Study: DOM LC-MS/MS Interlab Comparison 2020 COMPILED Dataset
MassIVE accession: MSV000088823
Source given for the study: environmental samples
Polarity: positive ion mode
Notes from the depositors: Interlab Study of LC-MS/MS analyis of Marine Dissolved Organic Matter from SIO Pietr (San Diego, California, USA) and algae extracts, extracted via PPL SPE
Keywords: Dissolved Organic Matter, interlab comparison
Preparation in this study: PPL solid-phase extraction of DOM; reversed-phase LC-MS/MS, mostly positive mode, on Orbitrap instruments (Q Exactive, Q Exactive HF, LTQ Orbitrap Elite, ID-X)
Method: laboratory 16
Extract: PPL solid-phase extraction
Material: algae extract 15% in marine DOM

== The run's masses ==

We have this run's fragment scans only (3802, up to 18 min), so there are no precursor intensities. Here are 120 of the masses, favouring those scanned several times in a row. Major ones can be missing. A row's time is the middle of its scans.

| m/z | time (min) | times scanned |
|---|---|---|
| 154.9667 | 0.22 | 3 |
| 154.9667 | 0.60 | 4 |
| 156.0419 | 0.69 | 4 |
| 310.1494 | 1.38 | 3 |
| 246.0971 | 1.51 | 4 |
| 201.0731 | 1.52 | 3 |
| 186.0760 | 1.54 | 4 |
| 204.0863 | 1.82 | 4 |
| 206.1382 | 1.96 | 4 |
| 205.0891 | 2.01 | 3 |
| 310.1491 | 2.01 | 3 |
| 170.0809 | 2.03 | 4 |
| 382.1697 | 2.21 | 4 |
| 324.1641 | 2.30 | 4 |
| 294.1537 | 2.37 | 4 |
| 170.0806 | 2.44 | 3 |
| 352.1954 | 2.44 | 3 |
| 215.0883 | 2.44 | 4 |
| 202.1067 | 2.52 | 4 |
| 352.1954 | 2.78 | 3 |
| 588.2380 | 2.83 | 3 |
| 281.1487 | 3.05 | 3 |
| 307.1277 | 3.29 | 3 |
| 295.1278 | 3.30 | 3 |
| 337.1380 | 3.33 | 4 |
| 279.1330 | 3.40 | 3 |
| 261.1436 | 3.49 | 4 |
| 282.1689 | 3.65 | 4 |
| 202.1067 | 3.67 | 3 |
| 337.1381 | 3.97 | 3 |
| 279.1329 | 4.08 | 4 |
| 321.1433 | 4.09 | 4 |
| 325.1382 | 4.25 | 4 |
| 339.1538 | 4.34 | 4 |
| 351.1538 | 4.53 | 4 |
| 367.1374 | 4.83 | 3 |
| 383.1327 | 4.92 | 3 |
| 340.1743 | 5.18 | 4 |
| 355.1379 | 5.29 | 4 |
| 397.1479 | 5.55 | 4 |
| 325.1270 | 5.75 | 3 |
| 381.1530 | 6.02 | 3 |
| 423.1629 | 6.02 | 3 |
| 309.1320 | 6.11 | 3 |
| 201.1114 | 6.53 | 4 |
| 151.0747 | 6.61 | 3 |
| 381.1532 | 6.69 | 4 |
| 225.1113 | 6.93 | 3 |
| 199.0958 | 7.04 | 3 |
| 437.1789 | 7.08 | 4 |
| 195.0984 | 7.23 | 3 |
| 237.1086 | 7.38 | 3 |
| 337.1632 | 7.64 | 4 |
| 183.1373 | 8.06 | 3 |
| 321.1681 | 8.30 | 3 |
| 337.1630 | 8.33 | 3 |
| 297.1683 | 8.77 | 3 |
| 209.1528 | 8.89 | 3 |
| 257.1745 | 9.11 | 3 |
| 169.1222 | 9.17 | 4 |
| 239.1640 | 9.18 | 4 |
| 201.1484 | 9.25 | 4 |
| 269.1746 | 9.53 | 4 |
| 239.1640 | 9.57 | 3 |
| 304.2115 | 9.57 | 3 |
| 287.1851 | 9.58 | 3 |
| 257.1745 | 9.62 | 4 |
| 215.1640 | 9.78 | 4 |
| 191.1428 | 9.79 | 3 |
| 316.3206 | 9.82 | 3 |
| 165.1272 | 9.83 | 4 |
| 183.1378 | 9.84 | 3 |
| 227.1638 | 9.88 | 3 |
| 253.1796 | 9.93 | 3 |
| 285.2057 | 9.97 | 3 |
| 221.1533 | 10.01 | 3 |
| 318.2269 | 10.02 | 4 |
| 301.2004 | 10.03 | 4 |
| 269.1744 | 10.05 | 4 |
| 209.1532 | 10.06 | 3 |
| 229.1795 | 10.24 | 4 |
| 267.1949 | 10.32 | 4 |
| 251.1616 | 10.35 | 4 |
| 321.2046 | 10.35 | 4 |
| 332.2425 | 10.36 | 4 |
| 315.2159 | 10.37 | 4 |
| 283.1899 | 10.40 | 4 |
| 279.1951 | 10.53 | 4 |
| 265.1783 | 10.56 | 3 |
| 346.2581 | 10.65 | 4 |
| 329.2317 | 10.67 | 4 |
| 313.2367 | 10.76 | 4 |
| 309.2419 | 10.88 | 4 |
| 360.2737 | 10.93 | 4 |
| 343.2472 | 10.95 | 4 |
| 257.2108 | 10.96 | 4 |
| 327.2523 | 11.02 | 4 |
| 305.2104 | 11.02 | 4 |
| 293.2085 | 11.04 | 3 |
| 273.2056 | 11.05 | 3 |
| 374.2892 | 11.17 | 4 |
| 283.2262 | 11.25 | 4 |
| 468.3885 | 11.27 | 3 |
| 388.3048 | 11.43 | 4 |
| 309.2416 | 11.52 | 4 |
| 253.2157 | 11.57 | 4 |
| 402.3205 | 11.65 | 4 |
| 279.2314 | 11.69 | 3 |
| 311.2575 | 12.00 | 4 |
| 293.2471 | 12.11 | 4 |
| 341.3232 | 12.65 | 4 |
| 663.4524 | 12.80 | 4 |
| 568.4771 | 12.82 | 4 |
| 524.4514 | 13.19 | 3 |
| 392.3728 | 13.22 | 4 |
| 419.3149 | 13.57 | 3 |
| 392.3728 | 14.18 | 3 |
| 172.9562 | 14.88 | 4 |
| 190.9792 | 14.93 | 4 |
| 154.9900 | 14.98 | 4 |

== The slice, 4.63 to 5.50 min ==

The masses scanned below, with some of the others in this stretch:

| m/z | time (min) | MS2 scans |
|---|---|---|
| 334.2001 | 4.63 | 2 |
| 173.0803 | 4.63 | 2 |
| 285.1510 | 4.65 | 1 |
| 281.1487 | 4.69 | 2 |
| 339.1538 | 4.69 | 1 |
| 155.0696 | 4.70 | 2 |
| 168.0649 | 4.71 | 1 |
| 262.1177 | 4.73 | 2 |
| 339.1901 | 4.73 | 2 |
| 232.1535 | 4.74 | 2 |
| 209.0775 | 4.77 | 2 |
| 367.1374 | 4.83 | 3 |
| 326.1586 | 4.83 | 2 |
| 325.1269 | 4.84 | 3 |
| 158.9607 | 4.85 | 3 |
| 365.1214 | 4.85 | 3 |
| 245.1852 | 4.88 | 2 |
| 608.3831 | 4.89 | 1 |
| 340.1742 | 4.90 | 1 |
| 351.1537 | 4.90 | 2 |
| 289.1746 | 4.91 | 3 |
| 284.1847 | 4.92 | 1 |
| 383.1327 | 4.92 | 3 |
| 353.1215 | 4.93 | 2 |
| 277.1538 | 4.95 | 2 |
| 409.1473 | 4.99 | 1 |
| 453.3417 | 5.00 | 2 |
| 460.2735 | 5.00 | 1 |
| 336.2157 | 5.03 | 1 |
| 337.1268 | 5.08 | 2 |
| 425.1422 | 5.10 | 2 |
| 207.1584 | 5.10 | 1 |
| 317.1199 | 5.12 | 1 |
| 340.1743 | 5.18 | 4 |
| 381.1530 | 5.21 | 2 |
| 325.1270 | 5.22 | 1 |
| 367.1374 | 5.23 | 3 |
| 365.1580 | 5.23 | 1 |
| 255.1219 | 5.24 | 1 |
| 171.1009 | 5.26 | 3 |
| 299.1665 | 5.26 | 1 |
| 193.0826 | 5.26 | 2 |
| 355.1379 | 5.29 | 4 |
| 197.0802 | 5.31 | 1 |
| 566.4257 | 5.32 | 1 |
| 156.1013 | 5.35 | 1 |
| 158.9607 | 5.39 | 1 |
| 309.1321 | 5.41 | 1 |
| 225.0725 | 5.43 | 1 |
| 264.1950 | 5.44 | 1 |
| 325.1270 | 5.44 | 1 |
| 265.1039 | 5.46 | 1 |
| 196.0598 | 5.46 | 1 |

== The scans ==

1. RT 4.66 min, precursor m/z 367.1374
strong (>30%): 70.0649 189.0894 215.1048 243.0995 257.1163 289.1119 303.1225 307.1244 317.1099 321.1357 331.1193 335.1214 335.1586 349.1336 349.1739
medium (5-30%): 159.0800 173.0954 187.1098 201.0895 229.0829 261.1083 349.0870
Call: Precursor loses CH2O2 + H2O to 303.1225. Low-mass fragments fit 70.0649 C4H8N+. Commonly read as 70.0649 (proline immonium), though other structures fit. Formula: undetermined. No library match.

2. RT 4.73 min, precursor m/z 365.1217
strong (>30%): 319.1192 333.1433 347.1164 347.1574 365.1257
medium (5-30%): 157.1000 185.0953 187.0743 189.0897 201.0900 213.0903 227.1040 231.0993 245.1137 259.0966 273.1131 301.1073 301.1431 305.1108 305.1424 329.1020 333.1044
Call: Probably not a sample metabolite as such: calcium adduct ion, CaC16H25N2O3S+.

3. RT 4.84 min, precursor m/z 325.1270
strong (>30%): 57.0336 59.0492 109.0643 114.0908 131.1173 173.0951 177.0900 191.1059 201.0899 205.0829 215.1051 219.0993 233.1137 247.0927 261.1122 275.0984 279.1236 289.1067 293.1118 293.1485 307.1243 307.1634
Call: Likely metal adduct ion.

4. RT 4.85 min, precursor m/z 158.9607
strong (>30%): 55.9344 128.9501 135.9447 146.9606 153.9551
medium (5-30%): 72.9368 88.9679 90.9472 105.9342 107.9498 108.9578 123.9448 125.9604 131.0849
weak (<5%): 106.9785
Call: Likely inorganic or metal-containing ion.

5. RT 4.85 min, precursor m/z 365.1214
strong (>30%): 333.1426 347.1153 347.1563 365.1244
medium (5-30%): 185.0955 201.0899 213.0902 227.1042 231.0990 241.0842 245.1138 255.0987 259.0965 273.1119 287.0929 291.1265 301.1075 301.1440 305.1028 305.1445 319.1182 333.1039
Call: Ion formula probably C18H21O8+. A better scan would help confirm this.

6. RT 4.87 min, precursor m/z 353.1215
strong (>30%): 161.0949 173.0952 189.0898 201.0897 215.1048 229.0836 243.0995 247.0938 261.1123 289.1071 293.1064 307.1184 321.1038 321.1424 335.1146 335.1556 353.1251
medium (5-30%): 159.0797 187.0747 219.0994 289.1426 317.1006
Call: Ion formula probably C17H21O8+.

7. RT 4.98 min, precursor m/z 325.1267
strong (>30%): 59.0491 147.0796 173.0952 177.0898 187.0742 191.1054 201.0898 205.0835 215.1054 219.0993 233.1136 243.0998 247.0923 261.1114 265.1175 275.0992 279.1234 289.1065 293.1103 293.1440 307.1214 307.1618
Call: C16H21O7+; most likely C16H20O7 as [M+H]+. No structure assigned.
Peak formulas, by exact mass:
- 59.0491 C3H7O+
- 147.0796 C10H11O+
- 173.0952 C12H13O+
- 177.0898 C11H13O2+
- 187.0742 C12H11O2+
- 191.1054 C12H15O2+
- 201.0898 C13H13O2+
- 215.1054 C14H15O2+
- 243.0998 C15H15O3+
- 261.1114 C15H17O4+
- 289.1065 C16H17O5+

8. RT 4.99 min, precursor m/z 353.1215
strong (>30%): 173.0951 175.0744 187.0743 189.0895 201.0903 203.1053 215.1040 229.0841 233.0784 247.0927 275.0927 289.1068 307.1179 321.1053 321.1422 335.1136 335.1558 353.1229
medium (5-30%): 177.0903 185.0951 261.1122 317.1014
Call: Ion formula probably C17H21O8+.
Peak formulas, by exact mass:
- 173.0951 C12H13O+
- 175.0744 C11H11O2+
- 177.0903 C11H13O2+
- 185.0951 C13H13O+
- 187.0743 C12H11O2+
- 189.0895 C12H13O2+
- 201.0903 C13H13O2+
- 203.1053 C13H15O2+
- 261.1122 C15H17O4+
- 289.1068 C16H17O5+
- 307.1179 C16H19O6+
- 317.1014 C17H17O6+
- 353.1229 precursor

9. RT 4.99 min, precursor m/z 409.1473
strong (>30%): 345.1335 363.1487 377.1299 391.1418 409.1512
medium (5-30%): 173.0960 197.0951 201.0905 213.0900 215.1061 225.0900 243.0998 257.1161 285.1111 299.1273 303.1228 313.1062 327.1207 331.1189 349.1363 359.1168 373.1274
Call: Precursor loses 2 H2O to 373.1274. Formula: undetermined. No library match.

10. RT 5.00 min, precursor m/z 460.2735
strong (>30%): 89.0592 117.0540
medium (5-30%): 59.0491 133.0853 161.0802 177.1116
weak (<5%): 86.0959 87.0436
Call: Likely COC(=O)COCCOCCOCCOCCOCCOCCOCCOCCO (C19H38O11, [M+NH4]+).
Peak formulas, by exact mass:
- 59.0491 C3H7O+
- 87.0436 C4H7O2+
- 89.0592 C4H9O2+ (piece *CCOCCO)
- 117.0540 C5H9O3+
- 133.0853 C6H13O3+ (piece *CCOCCOCCO)
- 161.0802 C7H13O4+
- 177.1116 C8H17O4+ (piece *CCOCCOCCOCCO)
Possible structures for C19H38O11 [M+NH4]+ (probability):
- COC(=O)COCCOCCOCCOCCOCCOCCOCCOCCO 0.71
- O=C(O)CCOCCOCCOCCOCCOCCOCCOCCOCCO 0.05
- other 0.24

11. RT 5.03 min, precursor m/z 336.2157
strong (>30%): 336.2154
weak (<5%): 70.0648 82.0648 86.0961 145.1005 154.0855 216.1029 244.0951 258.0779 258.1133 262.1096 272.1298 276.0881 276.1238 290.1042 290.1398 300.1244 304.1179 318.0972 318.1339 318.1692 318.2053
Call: Ion formula probably C19H30NO4+.

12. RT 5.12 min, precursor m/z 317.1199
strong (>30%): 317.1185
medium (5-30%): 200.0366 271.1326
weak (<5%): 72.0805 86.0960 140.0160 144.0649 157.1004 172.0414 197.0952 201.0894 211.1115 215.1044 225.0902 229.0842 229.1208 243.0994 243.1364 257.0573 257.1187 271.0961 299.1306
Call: Low-mass fragments fit 157.1004 C12H13+, 144.0649 C6H10NO3+, 86.0960 C5H12N+, 72.0805 C4H10N+. Commonly read as 86.0960 (leucine or isoleucine immonium), though other structures fit. Formula: undetermined. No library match.

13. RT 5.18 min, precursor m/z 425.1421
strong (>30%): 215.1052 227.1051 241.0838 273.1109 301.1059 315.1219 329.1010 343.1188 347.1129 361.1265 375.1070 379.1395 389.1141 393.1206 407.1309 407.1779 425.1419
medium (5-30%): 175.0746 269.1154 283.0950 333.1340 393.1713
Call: C20H25O10+; most likely C20H24O10 as [M+H]+. No structure assigned.
Peak formulas, by exact mass:
- 175.0746 C11H11O2+
- 215.1052 C14H15O2+
- 227.1051 C15H15O2+
- 269.1154 C17H17O3+
- 273.1109 C16H17O4+
- 283.0950 C17H15O4+
- 301.1059 C17H17O5+
- 315.1219 C18H19O5+
- 329.1010 C18H17O6+
- 333.1340 C18H21O6+
- 347.1129 C18H19O7+
- 361.1265 C19H21O7+
- 375.1070 C19H19O8+
- 379.1395 C19H23O8+
- 407.1309 C20H23O9+
- 425.1419 precursor

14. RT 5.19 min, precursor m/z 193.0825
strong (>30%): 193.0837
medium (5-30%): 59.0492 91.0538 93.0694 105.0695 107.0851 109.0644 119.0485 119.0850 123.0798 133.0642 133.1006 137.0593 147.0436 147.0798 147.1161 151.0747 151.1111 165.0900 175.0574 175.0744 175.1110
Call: C9H14NaO3+; most likely C9H14O3 as [M+Na]+. No structure assigned.
Peak formulas, by exact mass:
- 59.0492 C3H7O+
- 91.0538 C7H7+
- 93.0694 C7H9+
- 105.0695 C8H9+
- 107.0851 C8H11+
- 109.0644 C7H9O+
- 119.0485 C8H7O+
- 119.0850 C9H11+
- 123.0798 C8H11O+
- 133.0642 C9H9O+
- 137.0593 C8H9O2+
- 151.0747 C9H11O2+
- 193.0837 precursor

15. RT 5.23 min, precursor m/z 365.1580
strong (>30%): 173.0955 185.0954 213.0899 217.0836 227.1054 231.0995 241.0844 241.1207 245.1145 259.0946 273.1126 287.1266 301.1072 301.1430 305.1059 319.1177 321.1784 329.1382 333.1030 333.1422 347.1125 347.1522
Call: C19H25O7+; most likely C19H24O7 as [M+H]+. No structure assigned.
Peak formulas, by exact mass:
- 173.0955 C12H13O+
- 185.0954 C13H13O+
- 213.0899 C14H13O2+
- 227.1054 C15H15O2+
- 241.1207 C16H17O2+
- 259.0946 C15H15O4+
- 273.1126 C16H17O4+
- 287.1266 C17H19O4+
- 301.1072 C17H17O5+
- 301.1430 C18H21O4+
- 319.1177 C17H19O6+
- 329.1382 C19H21O5+

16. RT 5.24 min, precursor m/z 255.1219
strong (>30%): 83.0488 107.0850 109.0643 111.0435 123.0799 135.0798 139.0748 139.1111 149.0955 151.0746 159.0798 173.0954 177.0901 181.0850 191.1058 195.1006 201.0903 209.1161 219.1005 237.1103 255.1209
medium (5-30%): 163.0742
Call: C13H19O5+; most likely C13H18O5 as [M+H]+. No structure assigned.
Peak formulas, by exact mass:
- 83.0488 C5H7O+
- 107.0850 C8H11+
- 109.0643 C7H9O+
- 111.0435 C6H7O2+
- 123.0799 C8H11O+
- 135.0798 C9H11O+
- 139.0748 C8H11O2+
- 139.1111 C9H15O+
- 149.0955 C10H13O+
- 151.0746 C9H11O2+
- 159.0798 C11H11O+
- 163.0742 C10H11O2+
- 173.0954 C12H13O+
- 177.0901 C11H13O2+
- 181.0850 C10H13O3+
- 191.1058 C12H15O2+
- 195.1006 C11H15O3+
- 201.0903 C13H13O2+
- 209.1161 C12H17O3+
- 219.1005 C13H15O3+
- 255.1209 precursor

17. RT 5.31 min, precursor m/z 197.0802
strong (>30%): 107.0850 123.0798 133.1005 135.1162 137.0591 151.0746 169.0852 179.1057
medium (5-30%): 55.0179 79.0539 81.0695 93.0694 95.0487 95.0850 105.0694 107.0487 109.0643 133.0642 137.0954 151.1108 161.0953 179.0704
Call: C10H13O4+; most likely C10H12O4 as [M+H]+. No structure assigned.
Peak formulas, by exact mass:
- 55.0179 C3H3O+
- 79.0539 C6H7+
- 81.0695 C6H9+
- 93.0694 C7H9+
- 95.0487 C6H7O+
- 95.0850 C7H11+
- 105.0694 C8H9+
- 107.0487 C7H7O+
- 107.0850 C8H11+
- 109.0643 C7H9O+
- 123.0798 C8H11O+
- 133.0642 C9H9O+
- 137.0591 C8H9O2+
- 151.0746 C9H11O2+
- 169.0852 C9H13O3+
- 179.0704 C10H11O3+

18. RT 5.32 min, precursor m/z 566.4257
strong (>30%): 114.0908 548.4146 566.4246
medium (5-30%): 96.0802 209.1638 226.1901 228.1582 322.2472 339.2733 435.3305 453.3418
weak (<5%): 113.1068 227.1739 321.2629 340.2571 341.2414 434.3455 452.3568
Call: [M+H]+ of C30H55N5O5; best candidate, uncertain: O=C1CCCCCNC(=O)CCCCCNC(=O)CCCCCNC(=O)CCCCCNC(=O)CCCCCN1.
Peak formulas, by exact mass:
- 96.0802 C6H10N+
- 113.1068 C6H13N2+
- 114.0908 C6H12NO+
- 209.1638 C12H21N2O+
- 226.1901 C12H24N3O+
- 227.1739 C12H23N2O2+
- 228.1582 C12H22NO3+
- 322.2472 C18H32N3O2+
- 339.2733 C18H35N4O2+
- 340.2571 C18H34N3O3+
- 435.3305 C24H43N4O3+
- 452.3568 C24H46N5O3+
- 453.3418 C24H45N4O4+
- 548.4146 C30H54N5O4+
- 566.4246 precursor
Possible structures for C30H55N5O5 [M+H]+ (probability):
- O=C1CCCCCNC(=O)CCCCCNC(=O)CCCCCNC(=O)CCCCCNC(=O)CCCCCN1 0.58
- other 0.42

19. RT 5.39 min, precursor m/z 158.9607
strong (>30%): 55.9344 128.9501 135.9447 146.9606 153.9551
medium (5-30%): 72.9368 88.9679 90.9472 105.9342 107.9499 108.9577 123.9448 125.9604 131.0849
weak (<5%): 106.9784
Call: Likely inorganic or metal-containing ion.

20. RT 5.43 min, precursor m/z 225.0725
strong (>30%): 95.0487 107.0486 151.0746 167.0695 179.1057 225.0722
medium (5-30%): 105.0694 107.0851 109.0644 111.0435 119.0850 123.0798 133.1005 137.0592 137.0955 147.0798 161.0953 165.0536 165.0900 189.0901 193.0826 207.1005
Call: Ion formula probably C9H14NaO5+. This ion alone may not settle the call.
Peak formulas, by exact mass:
- 95.0487 C6H7O+
- 105.0694 C8H9+
- 107.0486 C7H7O+
- 107.0851 C8H11+
- 109.0644 C7H9O+
- 111.0435 C6H7O2+
- 123.0798 C8H11O+
- 137.0592 C8H9O2+
- 151.0746 C9H11O2+
- 165.0536 C9H9O3+
- 167.0695 C9H11O3+
- 225.0722 precursor

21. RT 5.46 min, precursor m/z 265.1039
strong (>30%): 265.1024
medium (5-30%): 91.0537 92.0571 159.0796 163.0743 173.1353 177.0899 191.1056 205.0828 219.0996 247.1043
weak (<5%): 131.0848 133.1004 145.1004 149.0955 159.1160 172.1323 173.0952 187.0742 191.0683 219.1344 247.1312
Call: Composition C12H18NaO5+; not identified further. This ion alone may not settle the call.
Peak formulas, by exact mass:
- 91.0537 C7H7+
- 131.0848 C10H11+
- 133.1004 C10H13+
- 145.1004 C11H13+
- 149.0955 C10H13O+
- 159.0796 C11H11O+
- 163.0743 C10H11O2+
- 173.0952 C12H13O+
- 177.0899 C11H13O2+
- 187.0742 C12H11O2+
- 191.0683 C9H12NaO3+
- 191.1056 C12H15O2+
- 205.0828 C10H14NaO3+
- 219.0996 C11H16NaO3+
- 265.1024 precursor

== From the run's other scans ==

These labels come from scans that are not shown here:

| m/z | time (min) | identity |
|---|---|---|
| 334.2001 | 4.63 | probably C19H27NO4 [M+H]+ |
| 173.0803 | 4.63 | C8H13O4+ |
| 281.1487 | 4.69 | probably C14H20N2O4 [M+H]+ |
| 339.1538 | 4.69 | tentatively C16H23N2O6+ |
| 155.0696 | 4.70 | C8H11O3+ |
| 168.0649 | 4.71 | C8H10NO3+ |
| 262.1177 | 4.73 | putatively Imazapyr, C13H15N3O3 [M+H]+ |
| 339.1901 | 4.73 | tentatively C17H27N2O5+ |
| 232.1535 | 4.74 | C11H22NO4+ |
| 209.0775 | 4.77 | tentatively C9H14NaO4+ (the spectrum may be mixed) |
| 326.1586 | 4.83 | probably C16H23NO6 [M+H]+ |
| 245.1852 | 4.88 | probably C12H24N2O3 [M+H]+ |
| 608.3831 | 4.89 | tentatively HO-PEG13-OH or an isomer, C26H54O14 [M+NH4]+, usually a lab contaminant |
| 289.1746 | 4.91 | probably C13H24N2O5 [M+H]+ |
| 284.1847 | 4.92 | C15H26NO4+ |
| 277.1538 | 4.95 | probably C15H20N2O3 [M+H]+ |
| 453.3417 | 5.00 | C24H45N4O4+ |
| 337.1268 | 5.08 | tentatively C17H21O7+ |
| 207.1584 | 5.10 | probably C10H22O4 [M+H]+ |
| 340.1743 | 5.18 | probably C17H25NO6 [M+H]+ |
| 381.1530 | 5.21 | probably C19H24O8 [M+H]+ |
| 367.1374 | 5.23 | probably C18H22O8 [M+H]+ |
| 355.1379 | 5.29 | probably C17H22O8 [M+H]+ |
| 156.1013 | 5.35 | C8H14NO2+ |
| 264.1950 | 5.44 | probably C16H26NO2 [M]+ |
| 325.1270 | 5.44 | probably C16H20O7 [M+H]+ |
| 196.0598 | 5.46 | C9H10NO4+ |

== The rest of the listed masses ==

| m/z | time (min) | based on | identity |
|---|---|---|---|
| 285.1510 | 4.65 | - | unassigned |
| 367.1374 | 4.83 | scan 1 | unassigned |
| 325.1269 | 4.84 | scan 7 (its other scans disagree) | probably C16H20O7 [M+H]+ |
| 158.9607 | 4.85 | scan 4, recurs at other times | probably an inorganic or metal-containing ion (perhaps background, or a peak's tail) |
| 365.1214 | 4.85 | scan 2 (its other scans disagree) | probably a calcium adduct ion |
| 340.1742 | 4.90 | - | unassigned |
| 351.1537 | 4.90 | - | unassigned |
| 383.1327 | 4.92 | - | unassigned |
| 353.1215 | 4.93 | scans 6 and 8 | tentatively C17H21O8+ |
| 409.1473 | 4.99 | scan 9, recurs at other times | unassigned (perhaps background, or a peak's tail) |
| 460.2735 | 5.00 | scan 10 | likely COC(=O)COCCOCCOCCOCCOCCOCCOCCOCCO, C19H38O11 [M+NH4]+, usually a lab contaminant |
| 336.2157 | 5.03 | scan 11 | tentatively C19H30NO4+ |
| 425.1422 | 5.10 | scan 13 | probably C20H24O10 [M+H]+ |
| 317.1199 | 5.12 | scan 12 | unassigned |
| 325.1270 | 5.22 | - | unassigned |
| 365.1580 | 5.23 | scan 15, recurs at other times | probably C19H24O7 [M+H]+ (perhaps background, or a peak's tail) |
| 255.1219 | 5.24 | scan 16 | probably C13H18O5 [M+H]+ |
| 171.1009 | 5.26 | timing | probably [M+H]+ of the molecule that gives 193.0826 (C9H14O3) |
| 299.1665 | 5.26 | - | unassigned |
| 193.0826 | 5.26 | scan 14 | probably C9H14O3 [M+Na]+ |
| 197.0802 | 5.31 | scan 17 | probably C10H12O4 [M+H]+ |
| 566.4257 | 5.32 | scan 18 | tentatively O=C1CCCCCNC(=O)CCCCCNC(=O)CCCCCNC(=O)CCCCCNC(=O)CCCCCN1, C30H55N5O5 [M+H]+, usually a lab contaminant |
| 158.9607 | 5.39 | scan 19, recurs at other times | probably an inorganic or metal-containing ion (perhaps background, or a peak's tail) |
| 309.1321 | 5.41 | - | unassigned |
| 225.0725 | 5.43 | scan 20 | tentatively C9H14NaO5+ |
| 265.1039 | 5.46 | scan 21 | probably C12H18NaO5+ |

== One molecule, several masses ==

- At 5.26 min, 2 masses probably come from one molecule, C9H14O3: 193.0826 [M+Na]+ and 171.1009 [M+H]+.